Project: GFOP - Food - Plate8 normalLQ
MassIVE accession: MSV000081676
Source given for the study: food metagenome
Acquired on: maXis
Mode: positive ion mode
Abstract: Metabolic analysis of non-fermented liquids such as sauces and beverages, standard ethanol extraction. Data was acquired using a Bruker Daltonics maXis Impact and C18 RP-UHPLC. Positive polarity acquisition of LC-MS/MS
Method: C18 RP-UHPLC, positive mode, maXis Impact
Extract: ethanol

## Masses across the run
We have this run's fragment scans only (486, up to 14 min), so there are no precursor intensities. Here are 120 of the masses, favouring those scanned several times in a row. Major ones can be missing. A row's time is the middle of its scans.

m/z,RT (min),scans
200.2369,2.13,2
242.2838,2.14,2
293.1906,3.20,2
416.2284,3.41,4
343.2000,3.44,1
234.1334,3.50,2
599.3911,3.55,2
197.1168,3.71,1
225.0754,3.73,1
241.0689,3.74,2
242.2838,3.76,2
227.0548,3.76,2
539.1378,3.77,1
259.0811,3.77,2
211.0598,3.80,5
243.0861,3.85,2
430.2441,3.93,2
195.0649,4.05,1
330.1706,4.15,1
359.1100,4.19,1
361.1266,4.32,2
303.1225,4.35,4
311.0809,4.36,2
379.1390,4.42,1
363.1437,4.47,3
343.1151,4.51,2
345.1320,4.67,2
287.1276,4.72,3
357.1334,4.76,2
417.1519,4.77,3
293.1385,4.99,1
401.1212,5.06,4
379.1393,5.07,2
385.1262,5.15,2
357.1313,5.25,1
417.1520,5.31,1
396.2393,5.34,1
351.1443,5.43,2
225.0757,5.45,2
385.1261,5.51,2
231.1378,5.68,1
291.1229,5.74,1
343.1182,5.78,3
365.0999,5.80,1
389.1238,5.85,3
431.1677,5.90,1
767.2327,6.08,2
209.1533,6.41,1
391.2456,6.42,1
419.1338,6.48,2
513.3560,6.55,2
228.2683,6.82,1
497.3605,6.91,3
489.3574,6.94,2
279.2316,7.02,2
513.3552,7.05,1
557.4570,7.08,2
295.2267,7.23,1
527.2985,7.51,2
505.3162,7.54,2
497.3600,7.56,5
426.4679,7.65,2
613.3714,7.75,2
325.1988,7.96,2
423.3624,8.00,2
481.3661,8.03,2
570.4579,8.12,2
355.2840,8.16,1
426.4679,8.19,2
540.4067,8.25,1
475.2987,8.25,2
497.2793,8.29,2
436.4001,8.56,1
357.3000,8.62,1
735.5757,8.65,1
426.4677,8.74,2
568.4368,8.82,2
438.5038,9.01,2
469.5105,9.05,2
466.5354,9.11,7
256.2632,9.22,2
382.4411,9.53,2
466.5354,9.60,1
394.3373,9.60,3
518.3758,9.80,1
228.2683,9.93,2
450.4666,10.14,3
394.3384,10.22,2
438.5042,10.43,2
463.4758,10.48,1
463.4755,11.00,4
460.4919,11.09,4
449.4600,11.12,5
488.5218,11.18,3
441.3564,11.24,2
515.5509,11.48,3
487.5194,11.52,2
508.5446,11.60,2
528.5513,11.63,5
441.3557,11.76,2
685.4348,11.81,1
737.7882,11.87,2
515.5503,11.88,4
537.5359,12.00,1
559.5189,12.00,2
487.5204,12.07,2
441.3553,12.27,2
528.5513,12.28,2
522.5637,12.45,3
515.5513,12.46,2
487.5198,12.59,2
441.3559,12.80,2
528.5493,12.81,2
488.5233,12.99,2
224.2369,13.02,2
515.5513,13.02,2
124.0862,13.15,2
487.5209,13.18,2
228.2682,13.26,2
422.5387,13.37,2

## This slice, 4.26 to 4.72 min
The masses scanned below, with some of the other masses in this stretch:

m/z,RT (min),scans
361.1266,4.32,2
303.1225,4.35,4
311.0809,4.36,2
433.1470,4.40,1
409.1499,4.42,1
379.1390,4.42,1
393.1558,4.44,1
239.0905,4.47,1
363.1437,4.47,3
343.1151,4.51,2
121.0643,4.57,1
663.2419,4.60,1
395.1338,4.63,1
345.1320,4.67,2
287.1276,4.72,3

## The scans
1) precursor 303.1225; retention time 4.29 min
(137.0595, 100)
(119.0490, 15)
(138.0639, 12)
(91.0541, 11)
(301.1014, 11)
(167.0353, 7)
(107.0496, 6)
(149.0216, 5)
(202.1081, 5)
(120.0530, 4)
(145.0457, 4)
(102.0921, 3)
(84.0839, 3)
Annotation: Ion formula C17H19O5+; adduct and structure open. Confidence 0.95.

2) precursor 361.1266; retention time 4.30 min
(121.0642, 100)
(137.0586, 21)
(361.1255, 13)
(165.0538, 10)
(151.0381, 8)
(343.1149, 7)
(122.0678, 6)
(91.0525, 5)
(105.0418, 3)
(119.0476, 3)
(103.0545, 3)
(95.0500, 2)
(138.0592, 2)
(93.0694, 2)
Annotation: Best ion formula, uncertain: C19H21O7+. Confidence 0.80.
Chance of each structure:
  0.09 CC=C1C(=O)OC=C(C(=O)OC)C1CC(=O)OCCc1ccc(O)cc1 as [M+H]+ (in silico)
  0.07 COC(=O)C1=COC2COC(O)C2C1CC(=O)OCCc1ccc(O)cc1 as [M+H-H2O]+
  0.84 something else

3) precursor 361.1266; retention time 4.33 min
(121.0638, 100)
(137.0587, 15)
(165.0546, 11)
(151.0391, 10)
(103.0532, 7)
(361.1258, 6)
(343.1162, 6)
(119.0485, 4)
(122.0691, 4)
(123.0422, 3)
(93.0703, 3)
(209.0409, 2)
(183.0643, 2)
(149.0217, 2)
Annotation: Best ion formula, uncertain: C19H21O7+. Confidence 0.80.
Chance of each structure:
  0.09 CC=C1C(=O)OC=C(C(=O)OC)C1CC(=O)OCCc1ccc(O)cc1 as [M+H]+ (in silico)
  0.07 COC(=O)C1=COC2COC(O)C2C1CC(=O)OCCc1ccc(O)cc1 as [M+H-H2O]+
  0.84 something else

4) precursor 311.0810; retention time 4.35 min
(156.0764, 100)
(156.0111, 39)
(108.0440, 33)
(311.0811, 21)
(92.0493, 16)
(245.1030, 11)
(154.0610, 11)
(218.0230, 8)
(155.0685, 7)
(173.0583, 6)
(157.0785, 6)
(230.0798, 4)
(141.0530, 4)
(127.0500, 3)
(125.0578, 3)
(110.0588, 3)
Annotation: Likely Sulfadimethoxine, COc1cc(NS(=O)(=O)c2ccc(N)cc2)nc(OC)n1 (C12H14N4O4S, [M+H]+). Confidence 0.79. Likely class: Benzene and substituted derivatives.
Chance of each structure for C12H14N4O4S [M+H]+:
  0.79 Sulfadimethoxine, COc1cc(NS(=O)(=O)c2ccc(N)cc2)nc(OC)n1
  0.09 sulphamoprine, COc1cc(OC)nc(NS(=O)(=O)c2ccc(N)cc2)n1
  0.05 Sulfadoxine, COc1ncnc(NS(=O)(=O)c2ccc(N)cc2)c1OC
  0.07 something else

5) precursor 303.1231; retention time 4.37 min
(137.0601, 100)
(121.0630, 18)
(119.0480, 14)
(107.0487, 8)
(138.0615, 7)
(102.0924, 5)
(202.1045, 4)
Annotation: Ion formula C17H19O5+; adduct and structure open. This scan alone may not settle the call. Confidence 0.93.

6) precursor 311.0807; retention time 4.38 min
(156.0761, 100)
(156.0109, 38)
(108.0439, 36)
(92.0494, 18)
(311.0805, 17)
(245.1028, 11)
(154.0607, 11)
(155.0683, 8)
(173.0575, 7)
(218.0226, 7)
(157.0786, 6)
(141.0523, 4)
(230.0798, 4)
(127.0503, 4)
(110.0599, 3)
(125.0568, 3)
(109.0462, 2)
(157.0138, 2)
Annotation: Likely Sulfadimethoxine, COc1cc(NS(=O)(=O)c2ccc(N)cc2)nc(OC)n1 (C12H14N4O4S, [M+H]+). Confidence 0.79. Likely class: Benzene and substituted derivatives.
Chance of each structure for C12H14N4O4S [M+H]+:
  0.79 Sulfadimethoxine, COc1cc(NS(=O)(=O)c2ccc(N)cc2)nc(OC)n1
  0.09 sulphamoprine, COc1cc(OC)nc(NS(=O)(=O)c2ccc(N)cc2)n1
  0.05 Sulfadoxine, COc1ncnc(NS(=O)(=O)c2ccc(N)cc2)c1OC
  0.07 something else

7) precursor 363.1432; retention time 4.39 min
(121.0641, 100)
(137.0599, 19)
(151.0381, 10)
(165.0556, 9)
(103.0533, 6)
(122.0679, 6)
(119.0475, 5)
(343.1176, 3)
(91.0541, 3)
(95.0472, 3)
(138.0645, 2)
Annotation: [M+H]+ of C19H22O7; a weak lead is COC(=O)C1=COC(C)C(C=O)C1CC(=O)OCCc1ccc(O)cc1 or something close to it. Confidence 0.51.

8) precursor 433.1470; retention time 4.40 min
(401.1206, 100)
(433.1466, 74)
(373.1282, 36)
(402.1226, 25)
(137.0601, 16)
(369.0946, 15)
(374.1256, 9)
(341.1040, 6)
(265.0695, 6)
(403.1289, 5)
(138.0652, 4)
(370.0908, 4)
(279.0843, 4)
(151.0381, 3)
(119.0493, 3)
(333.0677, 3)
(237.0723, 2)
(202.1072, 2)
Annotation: [M+Na]+ of C20H26O9; best candidate, uncertain: COC(=O)C1=COC(C)C(C(O)OC)C1CC(=O)OCCc1ccc(O)c(O)c1. Confidence 0.61. Likely class: Phenols.
Chance of each structure for C20H26O9 [M+Na]+:
  0.61 COC(=O)C1=COC(C)C(C(O)OC)C1CC(=O)OCCc1ccc(O)c(O)c1
  0.07 COC(=O)C1C(OC)OC(OC)C2C(C)(O)C(OC(=O)c3ccccc3)CC12O
  0.32 something else

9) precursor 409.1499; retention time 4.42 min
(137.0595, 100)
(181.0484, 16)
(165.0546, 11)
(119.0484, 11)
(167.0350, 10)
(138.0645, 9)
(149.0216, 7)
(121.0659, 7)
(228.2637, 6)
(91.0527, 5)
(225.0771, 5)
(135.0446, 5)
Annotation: Best ion formula, uncertain: C20H25O9+. Confidence 0.57.

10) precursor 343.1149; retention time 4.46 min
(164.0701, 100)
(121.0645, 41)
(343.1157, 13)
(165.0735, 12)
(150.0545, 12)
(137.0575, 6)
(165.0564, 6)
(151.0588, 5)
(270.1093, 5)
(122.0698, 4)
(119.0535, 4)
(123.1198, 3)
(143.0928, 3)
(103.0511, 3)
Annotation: Fragments with one fitting formula: 121.0645 C8H9O+. Formula: undetermined. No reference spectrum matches.

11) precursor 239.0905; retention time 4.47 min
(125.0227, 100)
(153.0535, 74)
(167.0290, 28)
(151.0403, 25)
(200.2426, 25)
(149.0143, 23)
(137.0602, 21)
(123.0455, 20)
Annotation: Fragments with one fitting formula: 125.0227 C6H5O3+. Formula candidates: C12H15O5+ 0.26. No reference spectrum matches.

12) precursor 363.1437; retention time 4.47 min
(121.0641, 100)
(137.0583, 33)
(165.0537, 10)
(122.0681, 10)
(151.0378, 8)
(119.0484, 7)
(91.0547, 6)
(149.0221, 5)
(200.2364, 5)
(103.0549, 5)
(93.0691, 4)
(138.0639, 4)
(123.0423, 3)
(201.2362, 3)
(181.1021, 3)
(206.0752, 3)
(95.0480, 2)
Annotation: Best ion formula, uncertain: C19H23O7+. The call may need more than this one scan. Confidence 0.65.
Chance of each structure for C19H22O7 [M+H]+:
  0.26 Ligstroside-aglycone, CC=C1C(O)OC=C(C(=O)OC)C1CC(=O)OCCc1ccc(O)cc1
  0.06 COC(=O)C1=COC(C)C(C=O)C1CC(=O)OCCc1ccc(O)cc1
  0.68 something else

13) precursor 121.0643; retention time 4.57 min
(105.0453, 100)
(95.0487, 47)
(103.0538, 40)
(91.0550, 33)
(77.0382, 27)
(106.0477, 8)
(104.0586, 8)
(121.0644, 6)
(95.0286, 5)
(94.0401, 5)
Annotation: Precursor loses H2O to 103.0538. Best ion formula, uncertain: C8H9O+. The call may need more than this one scan.

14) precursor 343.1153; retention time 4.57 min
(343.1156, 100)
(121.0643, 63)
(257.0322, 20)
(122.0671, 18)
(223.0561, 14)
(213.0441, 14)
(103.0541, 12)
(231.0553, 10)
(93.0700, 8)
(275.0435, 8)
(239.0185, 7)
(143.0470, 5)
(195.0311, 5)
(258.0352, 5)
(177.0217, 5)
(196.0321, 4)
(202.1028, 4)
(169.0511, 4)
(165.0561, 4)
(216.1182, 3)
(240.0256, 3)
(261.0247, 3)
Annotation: Best ion formula, uncertain: C17H20NaO6+. Confidence 0.65.

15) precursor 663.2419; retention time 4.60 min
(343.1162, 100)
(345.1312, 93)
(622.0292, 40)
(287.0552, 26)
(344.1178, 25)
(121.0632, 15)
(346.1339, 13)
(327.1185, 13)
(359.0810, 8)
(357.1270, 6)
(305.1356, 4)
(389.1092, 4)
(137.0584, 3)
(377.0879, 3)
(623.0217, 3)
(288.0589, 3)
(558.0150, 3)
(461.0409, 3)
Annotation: Best ion formula, uncertain: C34H40NaO12+. Confidence 0.80.

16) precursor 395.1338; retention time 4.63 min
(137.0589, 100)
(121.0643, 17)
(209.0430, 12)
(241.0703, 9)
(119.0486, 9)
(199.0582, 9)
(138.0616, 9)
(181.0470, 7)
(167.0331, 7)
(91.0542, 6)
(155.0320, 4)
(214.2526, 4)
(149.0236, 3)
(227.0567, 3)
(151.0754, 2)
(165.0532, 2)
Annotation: C19H23O9+; most likely C19H22O9 as [M+H]+. No structure assigned. Confidence 0.96. Likely class: Phenols.

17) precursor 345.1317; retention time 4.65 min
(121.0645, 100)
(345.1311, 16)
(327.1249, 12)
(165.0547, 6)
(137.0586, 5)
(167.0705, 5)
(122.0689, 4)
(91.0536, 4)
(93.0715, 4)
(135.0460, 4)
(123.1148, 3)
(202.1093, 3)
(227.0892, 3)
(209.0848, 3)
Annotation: Best ion formula, uncertain: C19H21O6+. This ion alone may not settle the call. Confidence 0.78.

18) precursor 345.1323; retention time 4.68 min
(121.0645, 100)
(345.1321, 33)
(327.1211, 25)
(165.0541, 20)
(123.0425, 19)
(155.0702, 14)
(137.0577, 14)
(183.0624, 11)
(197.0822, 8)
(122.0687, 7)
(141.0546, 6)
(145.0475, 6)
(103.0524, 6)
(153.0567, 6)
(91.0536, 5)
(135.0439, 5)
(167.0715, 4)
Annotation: Ion formula C19H21O6+; adduct and structure open. Confidence 1.00.

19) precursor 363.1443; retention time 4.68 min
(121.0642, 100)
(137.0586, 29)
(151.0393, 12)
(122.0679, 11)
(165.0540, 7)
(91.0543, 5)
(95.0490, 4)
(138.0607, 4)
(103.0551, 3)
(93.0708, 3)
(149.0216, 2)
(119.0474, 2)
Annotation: [M+H]+ of C19H22O7; a weak lead is COC(=O)C1=COC(C)C(C=O)C1CC(=O)OCCc1ccc(O)cc1 or something close to it. Confidence 0.51.

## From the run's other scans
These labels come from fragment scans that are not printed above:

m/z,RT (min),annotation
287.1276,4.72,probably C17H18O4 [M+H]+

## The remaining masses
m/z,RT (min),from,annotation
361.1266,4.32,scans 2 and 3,tentatively C19H21O7+
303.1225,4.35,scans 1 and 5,C17H19O5+
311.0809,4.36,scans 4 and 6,"likely Sulfadimethoxine, C12H14N4O4S [M+H]+, often an added standard"
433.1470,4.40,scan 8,"tentatively COC(=O)C1=COC(C)C(C(O)OC)C1CC(=O)OCCc1ccc(O)c(O)c1, C20H26O9 [M+Na]+"
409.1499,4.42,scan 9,tentatively C20H25O9+
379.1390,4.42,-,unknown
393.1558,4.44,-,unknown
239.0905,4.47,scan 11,unknown
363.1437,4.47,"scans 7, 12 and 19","tentatively COC(=O)C1=COC(C)C(C=O)C1CC(=O)OCCc1ccc(O)cc1 or an isomer, C19H22O7 [M+H]+"
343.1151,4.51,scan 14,tentatively C17H20NaO6+
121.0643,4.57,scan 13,tentatively C8H9O+
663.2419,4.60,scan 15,tentatively C34H40NaO12+
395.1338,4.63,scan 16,probably C19H22O9 [M+H]+
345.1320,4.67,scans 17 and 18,tentatively C19H21O6+